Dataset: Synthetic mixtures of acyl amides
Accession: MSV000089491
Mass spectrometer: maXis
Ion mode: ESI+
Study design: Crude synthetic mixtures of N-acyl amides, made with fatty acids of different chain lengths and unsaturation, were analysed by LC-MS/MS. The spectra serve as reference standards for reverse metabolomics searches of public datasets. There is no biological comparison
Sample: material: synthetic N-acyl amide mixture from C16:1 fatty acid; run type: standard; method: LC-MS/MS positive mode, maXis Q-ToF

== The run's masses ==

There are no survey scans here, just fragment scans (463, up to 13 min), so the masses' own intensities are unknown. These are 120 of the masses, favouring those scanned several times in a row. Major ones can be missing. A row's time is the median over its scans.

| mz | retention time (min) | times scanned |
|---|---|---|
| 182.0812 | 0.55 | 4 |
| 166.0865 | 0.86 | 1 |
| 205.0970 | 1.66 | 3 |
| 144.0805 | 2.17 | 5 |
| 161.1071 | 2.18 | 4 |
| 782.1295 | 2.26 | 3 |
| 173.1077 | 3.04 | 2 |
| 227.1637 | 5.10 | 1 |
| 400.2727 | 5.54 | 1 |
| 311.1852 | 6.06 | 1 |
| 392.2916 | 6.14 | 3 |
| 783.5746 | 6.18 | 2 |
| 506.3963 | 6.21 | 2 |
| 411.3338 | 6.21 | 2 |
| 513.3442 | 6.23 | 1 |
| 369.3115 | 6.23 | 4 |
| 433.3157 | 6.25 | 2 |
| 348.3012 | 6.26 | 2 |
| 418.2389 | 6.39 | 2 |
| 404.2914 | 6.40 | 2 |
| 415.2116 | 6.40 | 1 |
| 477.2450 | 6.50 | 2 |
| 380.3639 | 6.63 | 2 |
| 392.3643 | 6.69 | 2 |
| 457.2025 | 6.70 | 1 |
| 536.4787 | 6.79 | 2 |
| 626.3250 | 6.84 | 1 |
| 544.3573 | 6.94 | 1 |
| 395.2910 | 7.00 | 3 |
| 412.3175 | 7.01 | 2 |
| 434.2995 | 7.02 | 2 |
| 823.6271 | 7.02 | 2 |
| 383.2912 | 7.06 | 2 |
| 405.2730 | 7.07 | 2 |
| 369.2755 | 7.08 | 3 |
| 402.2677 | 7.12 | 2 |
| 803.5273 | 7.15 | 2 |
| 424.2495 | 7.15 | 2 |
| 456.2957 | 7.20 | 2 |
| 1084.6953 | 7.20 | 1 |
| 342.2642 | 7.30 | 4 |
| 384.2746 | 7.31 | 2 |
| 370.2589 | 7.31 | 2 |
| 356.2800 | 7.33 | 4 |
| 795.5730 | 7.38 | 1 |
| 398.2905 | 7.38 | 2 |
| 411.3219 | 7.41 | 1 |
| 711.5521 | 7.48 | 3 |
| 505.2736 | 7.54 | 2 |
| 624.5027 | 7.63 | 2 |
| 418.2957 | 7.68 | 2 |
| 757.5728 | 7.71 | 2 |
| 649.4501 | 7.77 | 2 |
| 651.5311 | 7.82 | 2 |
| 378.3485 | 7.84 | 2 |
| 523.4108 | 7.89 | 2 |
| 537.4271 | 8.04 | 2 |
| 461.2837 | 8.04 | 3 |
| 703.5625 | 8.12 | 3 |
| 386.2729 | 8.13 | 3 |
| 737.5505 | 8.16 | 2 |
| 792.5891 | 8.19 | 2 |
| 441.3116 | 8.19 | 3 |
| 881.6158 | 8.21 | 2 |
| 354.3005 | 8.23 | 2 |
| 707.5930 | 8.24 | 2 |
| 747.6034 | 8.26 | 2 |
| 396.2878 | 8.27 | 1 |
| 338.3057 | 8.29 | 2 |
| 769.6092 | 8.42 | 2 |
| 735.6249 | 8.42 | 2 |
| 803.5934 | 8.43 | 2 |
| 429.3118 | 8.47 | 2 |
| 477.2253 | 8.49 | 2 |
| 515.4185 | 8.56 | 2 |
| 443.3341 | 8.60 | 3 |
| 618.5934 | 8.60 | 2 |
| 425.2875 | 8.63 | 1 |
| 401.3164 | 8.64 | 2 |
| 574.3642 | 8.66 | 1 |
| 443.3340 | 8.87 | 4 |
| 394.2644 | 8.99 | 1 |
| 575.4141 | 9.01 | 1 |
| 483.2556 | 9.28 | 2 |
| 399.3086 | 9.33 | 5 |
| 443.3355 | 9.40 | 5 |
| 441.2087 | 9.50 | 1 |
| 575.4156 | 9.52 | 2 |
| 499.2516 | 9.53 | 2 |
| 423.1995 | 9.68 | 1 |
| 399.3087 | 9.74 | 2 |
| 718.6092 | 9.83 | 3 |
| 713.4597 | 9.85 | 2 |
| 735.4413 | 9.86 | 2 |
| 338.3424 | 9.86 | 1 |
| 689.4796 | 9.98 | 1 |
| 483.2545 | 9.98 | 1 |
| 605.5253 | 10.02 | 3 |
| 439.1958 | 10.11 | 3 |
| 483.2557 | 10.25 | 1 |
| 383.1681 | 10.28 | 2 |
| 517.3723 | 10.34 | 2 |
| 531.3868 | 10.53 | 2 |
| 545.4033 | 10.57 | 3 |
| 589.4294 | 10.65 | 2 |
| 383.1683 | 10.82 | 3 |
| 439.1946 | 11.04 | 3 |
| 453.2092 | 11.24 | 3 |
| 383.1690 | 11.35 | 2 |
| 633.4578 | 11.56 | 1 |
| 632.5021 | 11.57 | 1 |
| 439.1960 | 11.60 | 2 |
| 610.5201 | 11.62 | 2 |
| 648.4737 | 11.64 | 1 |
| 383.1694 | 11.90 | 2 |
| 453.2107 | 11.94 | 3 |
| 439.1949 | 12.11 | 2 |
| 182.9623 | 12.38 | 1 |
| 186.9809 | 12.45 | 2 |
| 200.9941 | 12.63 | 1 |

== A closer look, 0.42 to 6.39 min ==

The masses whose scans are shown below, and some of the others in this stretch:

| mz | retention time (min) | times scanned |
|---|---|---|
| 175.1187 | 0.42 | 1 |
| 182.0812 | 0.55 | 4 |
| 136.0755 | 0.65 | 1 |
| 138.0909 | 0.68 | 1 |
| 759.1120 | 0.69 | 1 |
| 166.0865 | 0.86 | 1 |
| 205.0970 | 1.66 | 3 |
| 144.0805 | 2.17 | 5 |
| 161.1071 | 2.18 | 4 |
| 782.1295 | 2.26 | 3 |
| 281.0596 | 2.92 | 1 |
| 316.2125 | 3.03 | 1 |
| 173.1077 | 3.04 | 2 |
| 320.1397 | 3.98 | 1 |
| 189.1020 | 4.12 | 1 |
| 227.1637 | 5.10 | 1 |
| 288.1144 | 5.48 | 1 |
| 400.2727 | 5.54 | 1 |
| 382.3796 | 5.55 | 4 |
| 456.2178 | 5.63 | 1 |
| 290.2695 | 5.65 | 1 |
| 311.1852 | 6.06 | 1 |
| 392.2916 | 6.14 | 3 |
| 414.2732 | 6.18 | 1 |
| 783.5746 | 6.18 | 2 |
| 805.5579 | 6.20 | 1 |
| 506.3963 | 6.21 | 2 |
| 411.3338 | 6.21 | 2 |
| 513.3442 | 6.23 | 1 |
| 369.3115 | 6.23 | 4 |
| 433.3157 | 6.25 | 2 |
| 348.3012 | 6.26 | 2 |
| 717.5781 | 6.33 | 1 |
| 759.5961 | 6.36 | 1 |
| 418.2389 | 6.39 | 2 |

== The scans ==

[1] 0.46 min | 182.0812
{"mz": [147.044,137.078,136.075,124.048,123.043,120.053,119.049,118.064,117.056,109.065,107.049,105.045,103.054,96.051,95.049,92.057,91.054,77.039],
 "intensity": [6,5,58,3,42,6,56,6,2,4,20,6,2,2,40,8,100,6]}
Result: C9H11NO3, seen as [M+H]+. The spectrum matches Tyrosine, O=C(O)C(N)Cc1ccc(O)cc1 (MSI level 2).
Annotated peaks: 77.039 C6H5+ phenyl; 91.054 C7H7+ benzyl/tropylium; 95.049 C6H7O+ (*c1ccc(O)cc1); 103.054 C8H7+ (loss of CH5NO3); 107.049 C7H7O+ hydroxybenzyl; 109.065 C7H9O+ (*Cc1ccc(O)cc1); 119.049 C8H7O+ (loss of CH5NO2); 123.043 C7H7O2+ (loss of C2H5NO); 136.075 C8H10NO+ tyrosine immonium; 147.044 C9H7O2+ (loss of H2O + NH3)

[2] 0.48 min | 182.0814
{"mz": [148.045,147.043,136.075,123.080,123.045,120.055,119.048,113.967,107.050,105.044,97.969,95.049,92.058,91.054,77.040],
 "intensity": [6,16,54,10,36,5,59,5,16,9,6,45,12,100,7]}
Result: Neutral formula C9H11NO3 ([M+H]+); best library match Tyrosine, SMILES NC(Cc1ccc(O)cc1)C(=O)O.
Annotated peaks: 91.054 C7H7+ benzyl/tropylium; 95.049 C6H7O+ (*c1ccc(O)cc1); 123.045 C7H7O2+ (loss of C2H5NO); 136.075 C8H10NO+ tyrosine immonium

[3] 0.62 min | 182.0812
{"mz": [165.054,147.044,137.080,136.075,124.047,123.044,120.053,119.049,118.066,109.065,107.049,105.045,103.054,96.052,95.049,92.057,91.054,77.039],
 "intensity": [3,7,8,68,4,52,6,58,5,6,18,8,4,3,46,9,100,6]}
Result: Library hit: Tyrosine; C9H11NO3; [M+H]+; NC(Cc1ccc(O)cc1)C(=O)O.
Annotated peaks: 77.039 C6H5+ phenyl; 91.054 C7H7+ benzyl/tropylium; 95.049 C6H7O+ (*c1ccc(O)cc1); 103.054 C8H7+ (loss of CH5NO3); 107.049 C7H7O+ hydroxybenzyl; 109.065 C7H9O+ (*Cc1ccc(O)cc1); 118.066 C8H8N+ (loss of CH2O2 + H2O); 119.049 C8H7O+ (loss of CH5NO2); 123.044 C7H7O2+ (loss of C2H5NO); 136.075 C8H10NO+ tyrosine immonium; 147.044 C9H7O2+ (loss of H2O + NH3); 165.054 C9H9O3+ (loss of NH3)

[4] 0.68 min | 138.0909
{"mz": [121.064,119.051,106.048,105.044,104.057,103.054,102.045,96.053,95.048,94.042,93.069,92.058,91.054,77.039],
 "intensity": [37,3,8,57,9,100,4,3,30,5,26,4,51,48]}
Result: Ion formula C8H12NO+; adduct and structure open. Likely class: Benzene and substituted derivatives.
Annotated peaks: 77.039 C6H5+ (loss of C2H7NO); 91.054 C7H7+ (loss of CH5NO); 93.069 C7H9+ (loss of CH3NO); 95.048 C6H7O+ (loss of C2H5N); 103.054 C8H7+ (loss of H2O + NH3); 121.064 C8H9O+ (loss of NH3)

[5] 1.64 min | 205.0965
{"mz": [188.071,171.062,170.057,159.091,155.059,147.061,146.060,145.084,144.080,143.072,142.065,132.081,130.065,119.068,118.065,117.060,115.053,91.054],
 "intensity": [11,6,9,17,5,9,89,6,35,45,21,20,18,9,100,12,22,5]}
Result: C11H12N2O2, seen as [M+H]+. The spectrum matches Tryptophan, NC(Cc1c[nH]c2ccccc12)C(=O)O (MSI level 2). Belongs to Indoles and derivatives.
Annotated peaks: 91.054 C7H7+; 115.053 C9H7+ (loss of C2H6N2O2); 118.065 C8H8N+ (*c1c[nH]c2ccccc12); 130.065 C9H8N+ indolylmethyl (quinolinium); 132.081 C9H10N+ (*Cc1c[nH]c2ccccc12); 142.065 C10H8N+ (loss of CH5NO2); 143.072 C10H9N+•; 144.080 C10H10N+ (loss of CH3NO2); 146.060 C9H8NO+ (loss of C2H5NO); 159.091 C10H11N2+ tryptophan immonium; 188.071 C11H10NO2+ (loss of NH3)

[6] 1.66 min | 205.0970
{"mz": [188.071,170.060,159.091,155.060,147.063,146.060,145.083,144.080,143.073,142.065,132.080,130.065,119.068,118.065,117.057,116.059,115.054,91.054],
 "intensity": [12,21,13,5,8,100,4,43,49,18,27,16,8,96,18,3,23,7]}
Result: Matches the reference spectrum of Tryptophan. Formula C11H12N2O2, ion [M+H]+, structure c1ccc2[nH]cc(CC(N)C(=O)O)c2c1.
Annotated peaks: 91.054 C7H7+; 115.054 C9H7+ (loss of C2H6N2O2); 117.057 C8H7N+•; 118.065 C8H8N+ (*c1c[nH]c2ccccc12); 130.065 C9H8N+ indolylmethyl (quinolinium); 132.080 C9H10N+ (*Cc1c[nH]c2ccccc12); 142.065 C10H8N+ (loss of CH5NO2); 143.073 C10H9N+•; 144.080 C10H10N+ (loss of CH3NO2); 146.060 C9H8NO+ (loss of C2H5NO); 159.091 C10H11N2+ tryptophan immonium; 170.060 C11H8NO+ (loss of H2O + NH3); 188.071 C11H10NO2+ (loss of NH3)

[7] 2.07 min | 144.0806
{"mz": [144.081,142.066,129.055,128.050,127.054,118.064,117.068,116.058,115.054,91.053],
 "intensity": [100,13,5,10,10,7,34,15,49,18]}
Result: Best ion formula, uncertain: C10H10N+. A better scan would help confirm this.

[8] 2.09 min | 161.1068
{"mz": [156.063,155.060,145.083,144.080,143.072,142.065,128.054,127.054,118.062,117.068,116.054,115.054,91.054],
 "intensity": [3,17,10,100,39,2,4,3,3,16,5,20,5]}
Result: [M+H]+ of C10H12N2, probably Tryptamine, NCCc1c[nH]c2ccccc12. Likely class: Indoles and derivatives.
Annotated peaks: 91.054 C7H7+ (loss of C3H6N2); 115.054 C9H7+ (loss of CH6N2); 143.072 C10H9N+•; 144.080 C10H10N+ (loss of NH3)
Chance of each structure for C10H12N2 [M+H]+: Tryptamine, NCCc1c[nH]c2ccccc12 (0.83); something else (0.17)

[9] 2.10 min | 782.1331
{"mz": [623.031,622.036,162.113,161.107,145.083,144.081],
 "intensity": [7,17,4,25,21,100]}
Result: Fragments with one fitting formula: 161.107 C10H13N2+, 144.081 C10H10N+.

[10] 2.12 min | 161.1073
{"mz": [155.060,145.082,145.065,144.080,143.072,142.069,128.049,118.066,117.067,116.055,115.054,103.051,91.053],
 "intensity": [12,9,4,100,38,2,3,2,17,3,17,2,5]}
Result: [M+H]+ of C10H12N2, probably Tryptamine, NCCc1c[nH]c2ccccc12. Likely class: Indoles and derivatives.
Annotated peaks: 91.053 C7H7+ (loss of C3H6N2); 115.054 C9H7+ (loss of CH6N2); 143.072 C10H9N+•; 144.080 C10H10N+ (loss of NH3)
Chance of each structure for C10H12N2 [M+H]+: Tryptamine, NCCc1c[nH]c2ccccc12 (0.83); something else (0.17)

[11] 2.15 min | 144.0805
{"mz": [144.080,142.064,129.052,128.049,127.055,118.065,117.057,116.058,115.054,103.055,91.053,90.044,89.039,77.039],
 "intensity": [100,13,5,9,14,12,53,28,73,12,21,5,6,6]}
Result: Comes out with scan 8, and together they fit one molecule, C10H12N2, as [M+H]+ there and [M+H-NH3]+ here. So this ion is probably C10H10N+.
Annotated peaks: 77.039 C6H5+ (loss of C4H5N); 89.039 C7H5+ (loss of C3H5N); 91.053 C7H7+ (loss of C3H3N); 103.055 C8H7+ (loss of C2H3N); 115.054 C9H7+ (loss of CH3N); 117.057 C8H7N+•; 118.065 C8H8N+ (loss of C2H2); 128.049 C9H6N+ (loss of CH4); 144.080 C10H10N+ precursor

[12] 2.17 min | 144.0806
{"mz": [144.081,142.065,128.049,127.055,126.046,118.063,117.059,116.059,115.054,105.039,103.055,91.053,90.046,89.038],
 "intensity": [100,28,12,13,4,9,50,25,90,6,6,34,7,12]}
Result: Elutes with scan 8, and together they fit one molecule, C10H12N2, as [M+H]+ there and [M+H-NH3]+ here. That would make the ion C10H10N+.

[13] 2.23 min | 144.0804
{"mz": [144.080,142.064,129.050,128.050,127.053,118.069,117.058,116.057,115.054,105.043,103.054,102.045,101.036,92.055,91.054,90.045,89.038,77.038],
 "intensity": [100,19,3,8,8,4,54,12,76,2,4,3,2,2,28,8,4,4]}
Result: Comes out with scan 8, and together they fit one molecule, C10H12N2, as [M+H]+ there and [M+H-NH3]+ here. That would make the ion C10H10N+.
Annotated peaks: 77.038 C6H5+ (loss of C4H5N); 89.038 C7H5+ (loss of C3H5N); 91.054 C7H7+ (loss of C3H3N); 103.054 C8H7+ (loss of C2H3N); 115.054 C9H7+ (loss of CH3N); 117.058 C8H7N+•; 128.050 C9H6N+ (loss of CH4); 144.080 C10H10N+ precursor

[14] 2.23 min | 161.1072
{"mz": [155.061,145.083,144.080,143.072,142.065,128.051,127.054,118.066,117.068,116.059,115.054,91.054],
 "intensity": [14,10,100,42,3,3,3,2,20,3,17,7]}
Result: [M+H]+ of C10H12N2, probably Tryptamine, NCCc1c[nH]c2ccccc12. Likely class: Indoles and derivatives.
Annotated peaks: 91.054 C7H7+ (loss of C3H6N2); 115.054 C9H7+ (loss of CH6N2); 143.072 C10H9N+•; 144.080 C10H10N+ (loss of NH3)
Chance of each structure for C10H12N2 [M+H]+: Tryptamine, NCCc1c[nH]c2ccccc12 (0.83); something else (0.17)

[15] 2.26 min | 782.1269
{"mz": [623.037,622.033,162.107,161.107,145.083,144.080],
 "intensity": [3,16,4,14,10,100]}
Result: Fragments with one fitting formula: 161.107 C10H13N2+, 144.080 C10H10N+.

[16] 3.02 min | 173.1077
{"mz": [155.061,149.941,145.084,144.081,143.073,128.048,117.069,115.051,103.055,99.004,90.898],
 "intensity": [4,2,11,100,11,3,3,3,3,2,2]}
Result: Ion formula C11H13N2+; adduct and structure open. Likely class: Indoles and derivatives.
Annotated peaks: 143.073 C10H9N+•; 144.081 C10H10N+ (loss of CH3N)

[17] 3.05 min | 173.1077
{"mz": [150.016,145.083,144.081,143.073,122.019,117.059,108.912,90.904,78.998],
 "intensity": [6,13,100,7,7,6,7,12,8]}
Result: Best ion formula, uncertain: C11H13N2+. The call may need more than this one scan.
Annotated peaks: 144.081 C10H10N+ (loss of CH3N)

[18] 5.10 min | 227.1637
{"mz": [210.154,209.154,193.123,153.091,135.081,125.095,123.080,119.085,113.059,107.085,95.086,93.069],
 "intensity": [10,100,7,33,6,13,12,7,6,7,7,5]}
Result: Ion formula C13H23O3+; adduct and structure open.
Annotated peaks: 93.069 C7H9+; 95.086 C7H11+; 107.085 C8H11+; 113.059 C6H9O2+; 119.085 C9H11+; 123.080 C8H11O+; 125.095 C8H13O+; 153.091 C9H13O2+ (loss of C4H10O); 193.123 C12H17O2+; 209.154 C13H21O2+ (loss of H2O)

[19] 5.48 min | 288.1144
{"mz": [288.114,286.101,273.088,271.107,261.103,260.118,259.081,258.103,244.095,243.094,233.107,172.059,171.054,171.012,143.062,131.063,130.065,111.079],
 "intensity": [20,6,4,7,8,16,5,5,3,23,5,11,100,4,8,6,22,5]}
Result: Ion C18H14N3O+, likely [M+H]+ of C18H13N3O; structure open.
Annotated peaks: 130.065 C9H8N+; 171.054 C10H7N2O+; 233.107 C16H13N2+ (loss of C2HNO); 260.118 C17H14N3+ (loss of CO); 288.114 C18H14N3O+ precursor
Chance of each structure for C18H13N3O [M+H]+: O=C1Nc2c([nH]c3ccccc23)C1c1c[nH]c2ccccc12 (in silico) (0.15); something else (0.85)

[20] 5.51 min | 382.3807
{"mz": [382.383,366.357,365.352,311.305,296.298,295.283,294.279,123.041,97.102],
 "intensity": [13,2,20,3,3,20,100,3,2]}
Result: Ion C23H48N3O+, likely [M+H]+ of C23H47N3O; structure open. Likely class: Carboximidic acids and derivatives.
Annotated peaks: 294.279 C19H36NO+ (loss of C4H12N2); 365.352 C23H45N2O+ (loss of NH3)

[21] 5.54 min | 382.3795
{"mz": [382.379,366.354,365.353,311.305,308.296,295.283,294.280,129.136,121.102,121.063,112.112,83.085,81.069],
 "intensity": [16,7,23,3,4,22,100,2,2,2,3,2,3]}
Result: Ion C23H48N3O+, likely [M+H]+ of C23H47N3O; structure open. Likely class: Carboximidic acids and derivatives.
Annotated peaks: 294.280 C19H36NO+ (loss of C4H12N2); 365.353 C23H45N2O+ (loss of NH3); 382.379 C23H48N3O+ precursor

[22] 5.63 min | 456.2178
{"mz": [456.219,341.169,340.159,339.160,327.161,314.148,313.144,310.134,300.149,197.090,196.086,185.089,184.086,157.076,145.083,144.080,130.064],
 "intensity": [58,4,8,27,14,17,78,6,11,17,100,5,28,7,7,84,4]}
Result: Fragments with one fitting formula: 157.076 C10H9N2+, 144.080 C10H10N+.

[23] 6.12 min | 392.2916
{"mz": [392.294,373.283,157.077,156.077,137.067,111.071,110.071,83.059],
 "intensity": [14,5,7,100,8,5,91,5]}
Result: Ion formula C22H38N3O3+; adduct and structure open.
Annotated peaks: 110.071 C5H8N3+; 156.077 C6H10N3O2+; 392.294 C22H38N3O3+ precursor

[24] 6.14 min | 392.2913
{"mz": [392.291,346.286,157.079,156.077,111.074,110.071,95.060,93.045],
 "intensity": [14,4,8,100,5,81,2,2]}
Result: Ion formula C22H38N3O3+; adduct and structure open. Likely class: Carboxylic acids and derivatives.
Annotated peaks: 110.071 C5H8N3+; 156.077 C6H10N3O2+; 392.291 C22H38N3O3+ precursor

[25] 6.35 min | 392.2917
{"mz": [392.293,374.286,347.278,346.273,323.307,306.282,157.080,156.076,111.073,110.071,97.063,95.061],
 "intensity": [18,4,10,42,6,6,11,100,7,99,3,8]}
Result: Ion C22H38N3O3+, likely [M+H]+ of C22H37N3O3; structure open. Likely class: Carboxylic acids and derivatives.
Annotated peaks: 95.061 C5H7N2+; 110.071 C5H8N3+; 156.076 C6H10N3O2+; 392.293 C22H38N3O3+ precursor

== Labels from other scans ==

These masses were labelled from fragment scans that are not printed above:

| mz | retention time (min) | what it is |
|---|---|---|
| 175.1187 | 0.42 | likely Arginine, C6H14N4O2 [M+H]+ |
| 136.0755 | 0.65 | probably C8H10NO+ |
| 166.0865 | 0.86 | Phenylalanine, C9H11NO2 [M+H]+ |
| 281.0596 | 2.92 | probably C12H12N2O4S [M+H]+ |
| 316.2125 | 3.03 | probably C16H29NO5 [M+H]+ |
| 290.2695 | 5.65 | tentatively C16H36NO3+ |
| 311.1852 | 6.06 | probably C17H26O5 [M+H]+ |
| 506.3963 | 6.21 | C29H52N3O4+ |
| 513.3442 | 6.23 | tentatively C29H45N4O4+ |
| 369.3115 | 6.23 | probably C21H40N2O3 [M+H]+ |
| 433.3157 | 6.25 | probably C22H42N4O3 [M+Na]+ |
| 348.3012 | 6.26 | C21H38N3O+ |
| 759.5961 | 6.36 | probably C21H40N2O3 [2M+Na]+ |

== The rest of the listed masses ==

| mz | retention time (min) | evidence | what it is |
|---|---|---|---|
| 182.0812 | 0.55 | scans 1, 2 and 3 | putatively Tyrosine, C9H11NO3 [M+H]+ |
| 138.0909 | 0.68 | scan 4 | C8H12NO+ |
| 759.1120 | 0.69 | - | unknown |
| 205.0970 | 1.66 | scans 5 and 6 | putatively Tryptophan, C11H12N2O2 [M+H]+ |
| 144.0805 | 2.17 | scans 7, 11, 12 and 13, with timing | probably [M+H-NH3]+ of the molecule that gives 161.1071 (likely Tryptamine) |
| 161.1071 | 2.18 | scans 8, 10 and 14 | likely Tryptamine, C10H12N2 [M+H]+ |
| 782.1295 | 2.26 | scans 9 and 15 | unknown |
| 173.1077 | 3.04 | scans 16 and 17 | C11H13N2+ |
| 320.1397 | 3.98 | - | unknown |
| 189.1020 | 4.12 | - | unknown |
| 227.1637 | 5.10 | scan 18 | C13H23O3+ |
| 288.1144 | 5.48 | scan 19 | probably C18H13N3O [M+H]+ |
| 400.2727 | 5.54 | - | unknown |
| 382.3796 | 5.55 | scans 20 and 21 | probably C23H47N3O [M+H]+ |
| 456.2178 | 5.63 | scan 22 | unknown |
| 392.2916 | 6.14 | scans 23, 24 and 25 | probably C22H37N3O3 [M+H]+ |
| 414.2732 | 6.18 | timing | probably [M+Na]+ of the molecule that gives 392.2916 (C22H37N3O3) |
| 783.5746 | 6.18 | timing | probably [2M+H]+ of the molecule that gives 392.2916 (C22H37N3O3) |
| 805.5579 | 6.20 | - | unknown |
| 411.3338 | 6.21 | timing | probably [M+H]+ of the molecule that gives 433.3157 (C22H42N4O3) |
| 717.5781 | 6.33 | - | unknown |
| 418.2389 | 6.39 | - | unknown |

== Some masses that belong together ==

- At 2.18 min, 2 masses probably come from one molecule, likely Tryptamine (C10H12N2): 161.1071 [M+H]+ and 144.0805 [M+H-NH3]+.
- At 6.14 min, 3 masses probably come from one molecule, C22H37N3O3: 392.2916 [M+H]+, 414.2732 [M+Na]+ and 783.5746 [2M+H]+.
- At 6.25 min, 2 masses probably come from one molecule, C22H42N4O3: 433.3157 [M+Na]+ and 411.3338 [M+H]+.